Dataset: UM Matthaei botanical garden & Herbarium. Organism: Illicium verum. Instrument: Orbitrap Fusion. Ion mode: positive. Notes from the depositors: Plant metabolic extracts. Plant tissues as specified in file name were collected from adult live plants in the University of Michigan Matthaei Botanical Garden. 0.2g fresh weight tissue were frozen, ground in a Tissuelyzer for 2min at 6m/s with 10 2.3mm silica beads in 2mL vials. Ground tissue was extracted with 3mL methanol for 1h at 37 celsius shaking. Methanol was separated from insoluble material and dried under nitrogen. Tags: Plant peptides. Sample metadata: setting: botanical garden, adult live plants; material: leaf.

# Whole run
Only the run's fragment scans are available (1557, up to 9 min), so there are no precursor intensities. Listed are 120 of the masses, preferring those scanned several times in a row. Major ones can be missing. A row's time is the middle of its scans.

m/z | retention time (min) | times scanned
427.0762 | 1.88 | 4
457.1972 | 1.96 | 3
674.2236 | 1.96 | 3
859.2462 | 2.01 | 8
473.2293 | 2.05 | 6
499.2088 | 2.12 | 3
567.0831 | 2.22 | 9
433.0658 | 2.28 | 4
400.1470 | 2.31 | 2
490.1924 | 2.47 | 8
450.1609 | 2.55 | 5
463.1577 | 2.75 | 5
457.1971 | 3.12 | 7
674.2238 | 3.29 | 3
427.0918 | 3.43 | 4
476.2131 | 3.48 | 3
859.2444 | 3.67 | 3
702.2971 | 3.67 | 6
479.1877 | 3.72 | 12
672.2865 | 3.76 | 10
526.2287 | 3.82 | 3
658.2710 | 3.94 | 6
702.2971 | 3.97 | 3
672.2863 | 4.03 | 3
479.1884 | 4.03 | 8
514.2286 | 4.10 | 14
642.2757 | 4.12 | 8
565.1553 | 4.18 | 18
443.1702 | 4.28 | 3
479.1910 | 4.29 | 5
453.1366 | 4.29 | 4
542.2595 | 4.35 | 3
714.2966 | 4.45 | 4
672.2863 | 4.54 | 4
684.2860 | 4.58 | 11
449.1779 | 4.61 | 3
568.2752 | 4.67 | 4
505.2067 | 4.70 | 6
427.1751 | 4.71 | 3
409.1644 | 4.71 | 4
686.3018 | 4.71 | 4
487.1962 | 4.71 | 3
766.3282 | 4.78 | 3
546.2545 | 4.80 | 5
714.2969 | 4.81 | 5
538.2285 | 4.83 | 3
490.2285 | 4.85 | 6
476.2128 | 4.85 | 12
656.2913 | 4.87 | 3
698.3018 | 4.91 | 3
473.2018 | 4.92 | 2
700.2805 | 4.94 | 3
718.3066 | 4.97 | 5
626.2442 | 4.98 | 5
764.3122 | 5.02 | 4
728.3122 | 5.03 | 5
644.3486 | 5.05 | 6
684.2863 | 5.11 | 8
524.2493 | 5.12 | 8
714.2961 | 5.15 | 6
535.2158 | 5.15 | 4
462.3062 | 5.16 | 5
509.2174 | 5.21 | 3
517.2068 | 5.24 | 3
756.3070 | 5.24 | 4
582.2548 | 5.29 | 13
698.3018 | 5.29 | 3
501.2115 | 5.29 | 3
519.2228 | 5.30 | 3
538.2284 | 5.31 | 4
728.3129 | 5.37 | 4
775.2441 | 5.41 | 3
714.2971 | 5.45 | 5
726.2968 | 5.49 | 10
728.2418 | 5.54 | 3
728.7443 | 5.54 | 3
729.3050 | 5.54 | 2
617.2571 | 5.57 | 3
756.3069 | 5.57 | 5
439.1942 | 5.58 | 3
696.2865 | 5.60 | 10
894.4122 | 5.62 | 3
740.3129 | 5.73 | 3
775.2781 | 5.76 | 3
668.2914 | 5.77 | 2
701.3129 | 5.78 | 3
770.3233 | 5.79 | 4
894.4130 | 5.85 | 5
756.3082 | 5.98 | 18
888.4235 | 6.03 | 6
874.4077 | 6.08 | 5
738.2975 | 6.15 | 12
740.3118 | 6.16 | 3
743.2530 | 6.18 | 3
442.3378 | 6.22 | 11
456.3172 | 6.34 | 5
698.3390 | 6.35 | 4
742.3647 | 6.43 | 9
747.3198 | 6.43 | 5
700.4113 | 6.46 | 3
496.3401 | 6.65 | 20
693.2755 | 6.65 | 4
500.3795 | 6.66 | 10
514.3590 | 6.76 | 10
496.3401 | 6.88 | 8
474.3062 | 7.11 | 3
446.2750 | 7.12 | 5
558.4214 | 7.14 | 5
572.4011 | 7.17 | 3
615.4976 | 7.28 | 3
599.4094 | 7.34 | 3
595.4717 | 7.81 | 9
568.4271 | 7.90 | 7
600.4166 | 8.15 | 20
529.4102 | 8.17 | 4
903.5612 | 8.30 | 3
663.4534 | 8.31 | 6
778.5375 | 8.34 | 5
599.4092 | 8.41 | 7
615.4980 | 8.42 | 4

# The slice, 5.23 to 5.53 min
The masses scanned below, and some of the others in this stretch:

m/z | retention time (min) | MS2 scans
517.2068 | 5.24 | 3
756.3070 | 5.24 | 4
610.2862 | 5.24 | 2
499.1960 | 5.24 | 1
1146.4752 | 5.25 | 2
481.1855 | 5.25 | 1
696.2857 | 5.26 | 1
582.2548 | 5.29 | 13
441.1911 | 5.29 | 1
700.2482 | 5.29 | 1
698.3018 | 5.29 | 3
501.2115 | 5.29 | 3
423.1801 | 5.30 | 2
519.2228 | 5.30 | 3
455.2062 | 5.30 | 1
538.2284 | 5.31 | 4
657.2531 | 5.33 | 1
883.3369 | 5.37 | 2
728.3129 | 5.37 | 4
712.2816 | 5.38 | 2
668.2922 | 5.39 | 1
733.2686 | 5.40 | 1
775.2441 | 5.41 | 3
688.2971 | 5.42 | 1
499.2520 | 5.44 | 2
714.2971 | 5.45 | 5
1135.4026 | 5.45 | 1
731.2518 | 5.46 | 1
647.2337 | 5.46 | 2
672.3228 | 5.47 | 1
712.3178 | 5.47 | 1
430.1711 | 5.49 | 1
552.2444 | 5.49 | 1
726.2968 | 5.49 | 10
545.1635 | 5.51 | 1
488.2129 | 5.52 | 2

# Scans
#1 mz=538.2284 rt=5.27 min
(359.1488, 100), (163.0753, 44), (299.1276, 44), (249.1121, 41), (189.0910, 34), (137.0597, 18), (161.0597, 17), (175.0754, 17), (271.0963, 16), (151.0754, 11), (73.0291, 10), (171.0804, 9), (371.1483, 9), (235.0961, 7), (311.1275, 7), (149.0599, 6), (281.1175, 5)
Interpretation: Likely formula C26H32O11 ([M+NH4]+, ion C26H36NO11+).
Fragment ions:
  371.1483 C21H23O6+
  359.1488 C20H23O6+
  311.1275 C19H19O4+
  299.1276 C18H19O4+
  281.1175 C18H17O3+
  271.0963 C16H15O4+
  249.1121 C14H17O4+
  235.0961 C13H15O4+
  189.0910 C12H13O2+
  175.0754 C11H11O2+
  171.0804 C12H11O+
  163.0753 C10H11O2+
  161.0597 C10H9O2+
  151.0754 C9H11O2+
  149.0599 C9H9O2+
  73.0291 C3H5O2+

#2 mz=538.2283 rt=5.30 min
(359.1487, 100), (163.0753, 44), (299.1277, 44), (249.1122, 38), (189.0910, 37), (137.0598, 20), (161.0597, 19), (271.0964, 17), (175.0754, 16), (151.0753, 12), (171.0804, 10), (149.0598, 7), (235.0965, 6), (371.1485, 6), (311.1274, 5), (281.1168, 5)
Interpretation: Likely formula C26H32O11 ([M+NH4]+, ion C26H36NO11+). Likely class: 2-arylbenzofuran flavonoids.
Fragment ions:
  371.1485 C21H23O6+
  359.1487 C20H23O6+
  311.1274 C19H19O4+
  299.1277 C18H19O4+
  281.1168 C18H17O3+
  271.0964 C16H15O4+
  249.1122 C14H17O4+
  235.0965 C13H15O4+
  189.0910 C12H13O2+
  175.0754 C11H11O2+
  171.0804 C12H11O+
  163.0753 C10H11O2+
  161.0597 C10H9O2+
  151.0753 C9H11O2+
  149.0598 C9H9O2+

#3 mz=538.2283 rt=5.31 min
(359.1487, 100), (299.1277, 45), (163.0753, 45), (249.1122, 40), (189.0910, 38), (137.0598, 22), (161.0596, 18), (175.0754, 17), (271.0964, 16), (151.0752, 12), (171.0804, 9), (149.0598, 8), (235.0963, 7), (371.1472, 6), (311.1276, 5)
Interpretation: Likely formula C26H32O11 ([M+NH4]+, ion C26H36NO11+). Likely class: 2-arylbenzofuran flavonoids.
Fragment ions:
  371.1472 C21H23O6+
  359.1487 C20H23O6+
  311.1276 C19H19O4+
  299.1277 C18H19O4+
  271.0964 C16H15O4+
  249.1122 C14H17O4+
  235.0963 C13H15O4+
  189.0910 C12H13O2+
  175.0754 C11H11O2+
  171.0804 C12H11O+
  163.0753 C10H11O2+
  161.0596 C10H9O2+
  151.0752 C9H11O2+
  149.0598 C9H9O2+

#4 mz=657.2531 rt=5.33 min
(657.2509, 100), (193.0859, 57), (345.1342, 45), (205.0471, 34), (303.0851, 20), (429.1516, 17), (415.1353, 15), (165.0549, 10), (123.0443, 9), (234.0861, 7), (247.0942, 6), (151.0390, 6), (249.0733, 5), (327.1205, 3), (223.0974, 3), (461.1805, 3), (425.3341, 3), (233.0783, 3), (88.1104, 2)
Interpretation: Likely formula C32H42O13 ([M+Na]+, ion C32H42NaO13+). This scan alone may not settle the call.
Ranked candidates for C32H42O13 [M+Na]+:
  0.10 COc1cc(C(O)C(CO)Oc2c(OC)cc(C(O)C(CO)Oc3c(OC)cc(CCCO)cc3OC)cc2OC)ccc1O (in silico)
  0.90 not listed
Fragment ions:
  657.2509 C32H42NaO13+ precursor
  429.1516 C21H26NaO8+
  415.1353 C20H24NaO8+
  345.1342 C19H21O6+
  327.1205 C17H20NaO5+
  249.0733 C11H14NaO5+
  247.0942 C12H16NaO4+
  234.0861 C11H15NaO4+•
  233.0783 C11H14NaO4+
  223.0974 C12H15O4+
  205.0471 C9H10NaO4+
  193.0859 C11H13O3+
  165.0549 C9H9O3+
  151.0390 C8H7O3+
  123.0443 C7H7O2+

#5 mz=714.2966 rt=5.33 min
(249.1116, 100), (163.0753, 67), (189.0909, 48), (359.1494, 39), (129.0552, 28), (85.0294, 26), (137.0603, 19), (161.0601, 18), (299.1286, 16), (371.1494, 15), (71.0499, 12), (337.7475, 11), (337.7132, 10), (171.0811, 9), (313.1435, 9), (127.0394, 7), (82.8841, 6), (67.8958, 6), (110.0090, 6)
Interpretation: Likely formula C33H44O16 ([M+NH4]+, ion C33H48NO16+). Likely class: 2-arylbenzofuran flavonoids.
Fragment ions:
  371.1494 C21H23O6+
  359.1494 C20H23O6+
  313.1435 C19H21O4+
  299.1286 C18H19O4+
  249.1116 C14H17O4+
  189.0909 C12H13O2+
  171.0811 C12H11O+
  163.0753 C10H11O2+
  161.0601 C10H9O2+
  129.0552 C6H9O3+
  127.0394 C6H7O3+
  85.0294 C4H5O2+
  71.0499 C4H7O+

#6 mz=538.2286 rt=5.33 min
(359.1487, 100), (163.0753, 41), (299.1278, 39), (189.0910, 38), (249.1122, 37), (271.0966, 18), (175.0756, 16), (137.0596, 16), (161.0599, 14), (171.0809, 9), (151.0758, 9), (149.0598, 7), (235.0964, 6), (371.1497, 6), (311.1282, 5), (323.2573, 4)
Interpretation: Likely formula C26H32O11 ([M+NH4]+, ion C26H36NO11+). Likely class: 2-arylbenzofuran flavonoids.
Fragment ions:
  371.1497 C21H23O6+
  359.1487 C20H23O6+
  311.1282 C19H19O4+
  299.1278 C18H19O4+
  271.0966 C16H15O4+
  249.1122 C14H17O4+
  235.0964 C13H15O4+
  189.0910 C12H13O2+
  175.0756 C11H11O2+
  171.0809 C12H11O+
  163.0753 C10H11O2+
  161.0599 C10H9O2+
  151.0758 C9H11O2+
  149.0598 C9H9O2+

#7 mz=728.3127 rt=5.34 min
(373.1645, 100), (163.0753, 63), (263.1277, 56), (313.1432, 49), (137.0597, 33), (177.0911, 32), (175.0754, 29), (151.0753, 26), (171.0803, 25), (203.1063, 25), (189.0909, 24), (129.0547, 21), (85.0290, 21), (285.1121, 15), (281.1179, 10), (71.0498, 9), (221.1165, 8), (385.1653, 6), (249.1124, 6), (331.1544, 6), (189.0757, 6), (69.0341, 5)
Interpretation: Likely formula C34H46O16 ([M+NH4]+, ion C34H50NO16+). Likely class: 2-arylbenzofuran flavonoids.
Fragment ions:
  385.1653 C22H25O6+
  373.1645 C21H25O6+
  331.1544 C19H23O5+
  313.1432 C19H21O4+
  285.1121 C17H17O4+
  281.1179 C18H17O3+
  263.1277 C15H19O4+
  249.1124 C14H17O4+
  221.1165 C13H17O3+
  203.1063 C13H15O2+
  189.0909 C12H13O2+
  189.0757 C8H13O5+
  177.0911 C11H13O2+
  175.0754 C11H11O2+
  171.0803 C12H11O+
  163.0753 C10H11O2+
  151.0753 C9H11O2+
  129.0547 C6H9O3+
  85.0290 C4H5O2+
  71.0498 C4H7O+
  69.0341 C4H5O+

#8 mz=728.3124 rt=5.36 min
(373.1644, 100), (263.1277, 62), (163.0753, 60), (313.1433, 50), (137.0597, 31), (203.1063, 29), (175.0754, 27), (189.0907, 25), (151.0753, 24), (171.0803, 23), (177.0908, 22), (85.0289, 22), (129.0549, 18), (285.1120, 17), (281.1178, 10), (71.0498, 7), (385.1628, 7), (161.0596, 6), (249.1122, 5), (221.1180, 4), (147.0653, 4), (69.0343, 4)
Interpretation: Likely formula C34H46O16 ([M+NH4]+, ion C34H50NO16+). Likely class: 2-arylbenzofuran flavonoids.
Fragment ions:
  385.1628 C22H25O6+
  373.1644 C21H25O6+
  313.1433 C19H21O4+
  285.1120 C17H17O4+
  281.1178 C18H17O3+
  263.1277 C15H19O4+
  249.1122 C14H17O4+
  221.1180 C13H17O3+
  203.1063 C13H15O2+
  189.0907 C12H13O2+
  177.0908 C11H13O2+
  175.0754 C11H11O2+
  171.0803 C12H11O+
  163.0753 C10H11O2+
  161.0596 C10H9O2+
  151.0753 C9H11O2+
  147.0653 C6H11O4+
  129.0549 C6H9O3+
  85.0289 C4H5O2+
  71.0498 C4H7O+
  69.0343 C4H5O+

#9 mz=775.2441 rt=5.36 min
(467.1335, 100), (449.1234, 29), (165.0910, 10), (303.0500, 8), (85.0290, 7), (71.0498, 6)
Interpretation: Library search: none. No confident formula. Fragments with one fitting formula: 85.0290 C4H5O2+, 71.0498 C4H7O+.

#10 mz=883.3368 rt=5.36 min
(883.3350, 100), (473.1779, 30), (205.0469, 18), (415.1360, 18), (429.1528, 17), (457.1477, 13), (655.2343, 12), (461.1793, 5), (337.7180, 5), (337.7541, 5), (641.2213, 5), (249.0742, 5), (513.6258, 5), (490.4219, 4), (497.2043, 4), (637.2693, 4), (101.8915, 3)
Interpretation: Best ion formula, uncertain: C40H60KO19+. Another ion of the same compound would help confirm this.
Fragment ions:
  883.3350 C40H60KO19+ precursor
  655.2343 C29H44KO14+
  641.2213 C28H42KO14+
  637.2693 C28H45O16+
  497.2043 C24H33O11+
  415.1360 C17H28KO9+
  249.0742 C8H18KO6+
  205.0469 C6H14KO5+

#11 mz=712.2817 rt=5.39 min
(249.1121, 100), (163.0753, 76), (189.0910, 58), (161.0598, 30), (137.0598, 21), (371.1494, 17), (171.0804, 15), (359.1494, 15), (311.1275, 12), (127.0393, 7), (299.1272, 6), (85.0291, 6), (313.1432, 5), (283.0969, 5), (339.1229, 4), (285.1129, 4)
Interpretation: Likely formula C33H42O16 ([M+NH4]+, ion C33H46NO16+).
Fragment ions:
  371.1494 C21H23O6+
  359.1494 C20H23O6+
  339.1229 C20H19O5+
  313.1432 C19H21O4+
  311.1275 C19H19O4+
  299.1272 C18H19O4+
  285.1129 C17H17O4+
  283.0969 C17H15O4+
  249.1121 C14H17O4+
  189.0910 C12H13O2+
  171.0804 C12H11O+
  163.0753 C10H11O2+
  161.0598 C10H9O2+
  127.0393 C6H7O3+
  85.0291 C4H5O2+

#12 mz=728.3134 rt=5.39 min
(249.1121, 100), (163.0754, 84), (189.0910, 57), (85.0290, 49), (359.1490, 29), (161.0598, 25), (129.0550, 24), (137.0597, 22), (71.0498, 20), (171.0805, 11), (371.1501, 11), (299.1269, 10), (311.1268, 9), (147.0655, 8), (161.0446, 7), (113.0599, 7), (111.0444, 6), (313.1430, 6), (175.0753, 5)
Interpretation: Likely formula C34H46O16 ([M+NH4]+, ion C34H50NO16+).
Fragment ions:
  371.1501 C21H23O6+
  359.1490 C20H23O6+
  313.1430 C19H21O4+
  311.1268 C19H19O4+
  299.1269 C18H19O4+
  249.1121 C14H17O4+
  189.0910 C12H13O2+
  175.0753 C11H11O2+
  171.0805 C12H11O+
  163.0754 C10H11O2+
  161.0598 C10H9O2+
  161.0446 C6H9O5+
  147.0655 C6H11O4+
  129.0550 C6H9O3+
  113.0599 C6H9O2+
  111.0444 C6H7O2+
  85.0290 C4H5O2+
  71.0498 C4H7O+

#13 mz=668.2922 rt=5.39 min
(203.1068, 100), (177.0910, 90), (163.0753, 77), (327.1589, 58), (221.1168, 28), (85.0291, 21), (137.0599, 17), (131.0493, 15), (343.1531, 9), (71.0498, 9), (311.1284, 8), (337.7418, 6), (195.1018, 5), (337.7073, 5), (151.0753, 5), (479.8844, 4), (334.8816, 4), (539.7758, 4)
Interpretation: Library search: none. Formula candidates: C32H46NO14+ 0.28. Fragments with one fitting formula: 85.0291 C4H5O2+, 71.0498 C4H7O+.

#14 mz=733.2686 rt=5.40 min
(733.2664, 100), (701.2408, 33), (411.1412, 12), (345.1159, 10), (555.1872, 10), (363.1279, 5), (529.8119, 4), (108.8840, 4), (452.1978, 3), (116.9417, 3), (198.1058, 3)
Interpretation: Elutes with scan 7, and together they fit one molecule, C34H46O16, as [M+NH4]+ there and [M+Na]+ here. That would make the ion C34H46NaO16+.
Fragment ions:
  733.2664 C34H46NaO16+ precursor
  701.2408 C33H42NaO15+
  411.1412 C21H24NaO7+
  345.1159 C13H22NaO9+

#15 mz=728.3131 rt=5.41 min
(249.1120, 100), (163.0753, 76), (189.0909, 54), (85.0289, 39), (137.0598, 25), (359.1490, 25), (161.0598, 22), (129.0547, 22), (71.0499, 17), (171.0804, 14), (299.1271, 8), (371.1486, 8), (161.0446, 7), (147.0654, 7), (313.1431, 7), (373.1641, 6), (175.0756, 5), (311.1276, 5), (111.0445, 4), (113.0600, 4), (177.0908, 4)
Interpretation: Likely formula C34H46O16 ([M+NH4]+, ion C34H50NO16+).
Fragment ions:
  373.1641 C21H25O6+
  371.1486 C21H23O6+
  359.1490 C20H23O6+
  313.1431 C19H21O4+
  311.1276 C19H19O4+
  299.1271 C18H19O4+
  249.1120 C14H17O4+
  189.0909 C12H13O2+
  177.0908 C11H13O2+
  175.0756 C11H11O2+
  171.0804 C12H11O+
  163.0753 C10H11O2+
  161.0598 C10H9O2+
  161.0446 C6H9O5+
  147.0654 C6H11O4+
  129.0547 C6H9O3+
  113.0600 C6H9O2+
  111.0445 C6H7O2+
  85.0289 C4H5O2+
  71.0499 C4H7O+

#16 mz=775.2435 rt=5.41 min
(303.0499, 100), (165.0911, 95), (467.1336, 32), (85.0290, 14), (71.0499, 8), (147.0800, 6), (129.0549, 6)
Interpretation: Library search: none. No confident formula. Fragments with one fitting formula: 85.0290 C4H5O2+, 71.0499 C4H7O+.

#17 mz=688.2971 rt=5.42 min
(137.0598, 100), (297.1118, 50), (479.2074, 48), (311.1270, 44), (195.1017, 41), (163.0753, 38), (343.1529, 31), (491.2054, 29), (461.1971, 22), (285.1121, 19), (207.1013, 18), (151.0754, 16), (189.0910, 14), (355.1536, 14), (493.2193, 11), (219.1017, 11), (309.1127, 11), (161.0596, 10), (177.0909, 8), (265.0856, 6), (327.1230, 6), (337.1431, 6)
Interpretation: Likely formula C35H42O13 ([M+NH4]+, ion C35H46NO13+).
Fragment ions:
  491.2054 C29H31O7+
  479.2074 C28H31O7+
  461.1971 C28H29O6+
  355.1536 C21H23O5+
  343.1529 C20H23O5+
  337.1431 C21H21O4+
  327.1230 C19H19O5+
  311.1270 C19H19O4+
  309.1127 C19H17O4+
  297.1118 C18H17O4+
  285.1121 C17H17O4+
  265.0856 C17H13O3+
  219.1017 C13H15O3+
  207.1013 C12H15O3+
  195.1017 C11H15O3+
  189.0910 C12H13O2+
  177.0909 C11H13O2+
  163.0753 C10H11O2+
  161.0596 C10H9O2+
  151.0754 C9H11O2+

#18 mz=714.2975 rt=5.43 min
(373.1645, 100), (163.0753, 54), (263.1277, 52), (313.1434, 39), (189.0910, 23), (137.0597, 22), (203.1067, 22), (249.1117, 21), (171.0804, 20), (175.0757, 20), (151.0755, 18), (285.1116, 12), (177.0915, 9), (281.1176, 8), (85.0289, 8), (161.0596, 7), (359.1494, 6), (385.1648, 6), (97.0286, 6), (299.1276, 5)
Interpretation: Likely formula C33H44O16 ([M+NH4]+, ion C33H48NO16+). Likely class: 2-arylbenzofuran flavonoids.
Fragment ions:
  385.1648 C22H25O6+
  373.1645 C21H25O6+
  359.1494 C20H23O6+
  313.1434 C19H21O4+
  299.1276 C18H19O4+
  285.1116 C17H17O4+
  281.1176 C18H17O3+
  263.1277 C15H19O4+
  249.1117 C14H17O4+
  203.1067 C13H15O2+
  189.0910 C12H13O2+
  177.0915 C11H13O2+
  175.0757 C11H11O2+
  171.0804 C12H11O+
  163.0753 C10H11O2+
  161.0596 C10H9O2+
  151.0755 C9H11O2+
  97.0286 C5H5O2+
  85.0289 C4H5O2+

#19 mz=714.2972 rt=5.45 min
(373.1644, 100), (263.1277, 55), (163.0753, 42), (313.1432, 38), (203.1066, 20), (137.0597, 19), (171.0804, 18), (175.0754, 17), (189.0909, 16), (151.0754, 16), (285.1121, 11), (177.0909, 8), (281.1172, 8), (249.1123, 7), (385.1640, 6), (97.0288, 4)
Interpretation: Likely formula C33H44O16 ([M+NH4]+, ion C33H48NO16+). Likely class: 2-arylbenzofuran flavonoids.
Fragment ions:
  385.1640 C22H25O6+
  373.1644 C21H25O6+
  313.1432 C19H21O4+
  285.1121 C17H17O4+
  281.1172 C18H17O3+
  263.1277 C15H19O4+
  249.1123 C14H17O4+
  203.1066 C13H15O2+
  189.0909 C12H13O2+
  177.0909 C11H13O2+
  175.0754 C11H11O2+
  171.0804 C12H11O+
  163.0753 C10H11O2+
  151.0754 C9H11O2+
  97.0288 C5H5O2+

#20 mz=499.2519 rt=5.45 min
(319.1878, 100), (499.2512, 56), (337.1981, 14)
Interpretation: Best ion formula, uncertain: C23H40NaO10+.
Fragment ions:
  499.2512 C23H40NaO10+ precursor
  337.1981 C17H30NaO5+
  319.1878 C17H28NaO4+

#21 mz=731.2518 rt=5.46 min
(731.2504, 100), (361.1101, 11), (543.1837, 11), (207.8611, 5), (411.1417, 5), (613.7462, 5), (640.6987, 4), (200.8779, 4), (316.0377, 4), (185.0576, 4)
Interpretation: Best ion formula, uncertain: C34H44NaO16+.
Fragment ions:
  731.2504 C34H44NaO16+ precursor
  361.1101 C13H22NaO10+
  185.0576 C10H10NaO2+

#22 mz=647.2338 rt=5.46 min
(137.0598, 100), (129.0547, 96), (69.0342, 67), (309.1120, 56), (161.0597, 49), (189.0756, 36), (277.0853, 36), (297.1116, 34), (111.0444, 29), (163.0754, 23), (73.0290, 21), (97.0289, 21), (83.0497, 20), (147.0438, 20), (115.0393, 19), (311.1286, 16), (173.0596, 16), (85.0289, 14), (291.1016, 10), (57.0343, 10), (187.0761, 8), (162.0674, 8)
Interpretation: The ion is C32H39O14+.
Fragment ions:
  311.1286 C19H19O4+
  309.1120 C19H17O4+
  297.1116 C18H17O4+
  291.1016 C19H15O3+
  277.0853 C18H13O3+
  189.0756 C8H13O5+
  187.0761 C12H11O2+
  173.0596 C11H9O2+
  163.0754 C10H11O2+
  161.0597 C10H9O2+
  147.0438 C9H7O2+
  129.0547 C6H9O3+
  115.0393 C5H7O3+
  111.0444 C6H7O2+
  97.0289 C5H5O2+
  85.0289 C4H5O2+
  83.0497 C5H7O+
  73.0290 C3H5O2+
  69.0342 C4H5O+
  57.0343 C3H5O+

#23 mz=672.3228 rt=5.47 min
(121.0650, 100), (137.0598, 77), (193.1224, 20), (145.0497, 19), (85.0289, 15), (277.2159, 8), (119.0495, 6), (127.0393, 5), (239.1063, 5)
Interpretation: Likely formula C32H46O14 ([M+NH4]+, ion C32H50NO14+). This scan alone may not settle the call.
Fragment ions:
  277.2159 C18H29O2+
  239.1063 C16H15O2+
  193.1224 C12H17O2+
  145.0497 C6H9O4+
  127.0393 C6H7O3+
  121.0650 C8H9O+
  119.0495 C8H7O+
  85.0289 C4H5O2+

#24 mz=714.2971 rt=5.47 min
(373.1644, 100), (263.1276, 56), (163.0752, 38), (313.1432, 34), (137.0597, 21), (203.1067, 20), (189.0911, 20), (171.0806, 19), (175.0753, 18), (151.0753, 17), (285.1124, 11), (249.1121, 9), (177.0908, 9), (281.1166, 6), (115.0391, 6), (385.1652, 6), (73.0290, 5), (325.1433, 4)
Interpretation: Likely formula C33H44O16 ([M+NH4]+, ion C33H48NO16+). Likely class: 2-arylbenzofuran flavonoids.
Fragment ions:
  385.1652 C22H25O6+
  373.1644 C21H25O6+
  325.1433 C20H21O4+
  313.1432 C19H21O4+
  285.1124 C17H17O4+
  281.1166 C18H17O3+
  263.1276 C15H19O4+
  249.1121 C14H17O4+
  203.1067 C13H15O2+
  189.0911 C12H13O2+
  177.0908 C11H13O2+
  175.0753 C11H11O2+
  171.0806 C12H11O+
  163.0752 C10H11O2+
  151.0753 C9H11O2+
  115.0391 C5H7O3+
  73.0290 C3H5O2+

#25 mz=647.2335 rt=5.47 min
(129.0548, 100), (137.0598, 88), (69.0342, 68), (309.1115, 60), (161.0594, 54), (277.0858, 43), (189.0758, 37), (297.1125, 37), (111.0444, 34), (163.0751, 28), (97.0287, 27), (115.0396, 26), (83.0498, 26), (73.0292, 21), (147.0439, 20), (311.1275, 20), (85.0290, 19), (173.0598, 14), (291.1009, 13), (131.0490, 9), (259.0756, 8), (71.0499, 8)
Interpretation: The ion is C32H39O14+.
Fragment ions:
  311.1275 C19H19O4+
  309.1115 C19H17O4+
  297.1125 C18H17O4+
  291.1009 C19H15O3+
  277.0858 C18H13O3+
  259.0756 C18H11O2+
  189.0758 C8H13O5+
  173.0598 C11H9O2+
  163.0751 C10H11O2+
  161.0594 C10H9O2+
  147.0439 C9H7O2+
  131.0490 C9H7O+
  129.0548 C6H9O3+
  115.0396 C5H7O3+
  111.0444 C6H7O2+
  97.0287 C5H5O2+
  85.0290 C4H5O2+
  83.0498 C5H7O+
  73.0292 C3H5O2+
  71.0499 C4H7O+
  69.0342 C4H5O+

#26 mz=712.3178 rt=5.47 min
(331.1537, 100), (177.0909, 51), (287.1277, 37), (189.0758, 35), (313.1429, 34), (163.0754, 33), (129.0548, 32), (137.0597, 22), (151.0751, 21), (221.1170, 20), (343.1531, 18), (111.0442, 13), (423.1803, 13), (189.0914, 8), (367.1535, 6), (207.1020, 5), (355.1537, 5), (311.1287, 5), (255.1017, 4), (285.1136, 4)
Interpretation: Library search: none. Formula candidates: C34H50NO15+ 0.22.

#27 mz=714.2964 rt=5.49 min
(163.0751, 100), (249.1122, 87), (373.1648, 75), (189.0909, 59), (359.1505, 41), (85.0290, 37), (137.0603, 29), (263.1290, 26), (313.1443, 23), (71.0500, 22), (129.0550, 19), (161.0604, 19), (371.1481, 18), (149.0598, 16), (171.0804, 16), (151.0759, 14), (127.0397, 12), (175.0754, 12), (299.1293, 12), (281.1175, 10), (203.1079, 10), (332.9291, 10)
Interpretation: Likely formula C33H44O16 ([M+NH4]+, ion C33H48NO16+). Likely class: 2-arylbenzofuran flavonoids.
Fragment ions:
  373.1648 C21H25O6+
  371.1481 C21H23O6+
  359.1505 C20H23O6+
  313.1443 C19H21O4+
  299.1293 C18H19O4+
  281.1175 C18H17O3+
  263.1290 C15H19O4+
  249.1122 C14H17O4+
  203.1079 C13H15O2+
  189.0909 C12H13O2+
  175.0754 C11H11O2+
  171.0804 C12H11O+
  163.0751 C10H11O2+
  161.0604 C10H9O2+
  151.0759 C9H11O2+
  149.0598 C9H9O2+
  129.0550 C6H9O3+
  127.0397 C6H7O3+
  85.0290 C4H5O2+
  71.0500 C4H7O+

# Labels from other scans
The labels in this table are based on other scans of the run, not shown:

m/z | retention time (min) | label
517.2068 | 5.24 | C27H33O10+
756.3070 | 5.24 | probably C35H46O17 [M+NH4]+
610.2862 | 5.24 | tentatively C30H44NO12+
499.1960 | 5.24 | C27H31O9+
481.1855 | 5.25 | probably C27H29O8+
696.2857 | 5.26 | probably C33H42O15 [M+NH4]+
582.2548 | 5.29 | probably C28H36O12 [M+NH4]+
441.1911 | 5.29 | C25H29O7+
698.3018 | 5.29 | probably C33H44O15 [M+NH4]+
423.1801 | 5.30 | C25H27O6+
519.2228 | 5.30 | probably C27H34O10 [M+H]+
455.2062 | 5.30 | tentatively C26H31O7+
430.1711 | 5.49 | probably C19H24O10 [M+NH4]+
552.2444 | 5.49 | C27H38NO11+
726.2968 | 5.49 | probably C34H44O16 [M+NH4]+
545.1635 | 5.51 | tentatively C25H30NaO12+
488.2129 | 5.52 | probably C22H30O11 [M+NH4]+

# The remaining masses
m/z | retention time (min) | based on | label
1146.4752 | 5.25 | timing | probably [2M+NH4]+ of the molecule that gives 582.2548 (C28H36O12)
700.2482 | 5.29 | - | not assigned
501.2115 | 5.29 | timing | probably [M+H-H2O]+ of the molecule that gives 519.2228 (C27H34O10)
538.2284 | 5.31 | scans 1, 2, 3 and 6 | probably C26H32O11 [M+NH4]+
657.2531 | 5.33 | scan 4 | probably C32H42O13 [M+Na]+
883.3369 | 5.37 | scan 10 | tentatively C40H60KO19+
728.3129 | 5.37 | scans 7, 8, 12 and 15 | probably C34H46O16 [M+NH4]+
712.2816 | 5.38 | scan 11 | probably C33H42O16 [M+NH4]+
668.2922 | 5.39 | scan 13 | not assigned
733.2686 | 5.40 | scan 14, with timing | probably [M+Na]+ of the molecule that gives 728.3129 (C34H46O16)
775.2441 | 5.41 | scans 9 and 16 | not assigned
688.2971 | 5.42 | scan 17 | probably C35H42O13 [M+NH4]+
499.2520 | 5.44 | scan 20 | tentatively C23H40NaO10+
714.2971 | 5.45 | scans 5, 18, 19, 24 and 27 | probably C33H44O16 [M+NH4]+
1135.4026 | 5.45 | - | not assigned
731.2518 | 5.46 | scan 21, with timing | probably [M+Na]+ of the molecule that gives 726.2968 (C34H44O16)
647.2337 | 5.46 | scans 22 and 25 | C32H39O14+
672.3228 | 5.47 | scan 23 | probably C32H46O14 [M+NH4]+
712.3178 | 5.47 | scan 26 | not assigned

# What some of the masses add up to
- At 5.29 min, 2 masses probably come from one molecule, C28H36O12: 582.2548 [M+NH4]+ and 1146.4752 [2M+NH4]+.
- At 5.30 min, 2 masses probably come from one molecule, C27H34O10: 519.2228 [M+H]+ and 501.2115 [M+H-H2O]+.
- At 5.37 min, 2 masses probably come from one molecule, C34H46O16: 728.3129 [M+NH4]+ and 733.2686 [M+Na]+.
- At 5.49 min, 2 masses probably come from one molecule, C34H44O16: 726.2968 [M+NH4]+ and 731.2518 [M+Na]+.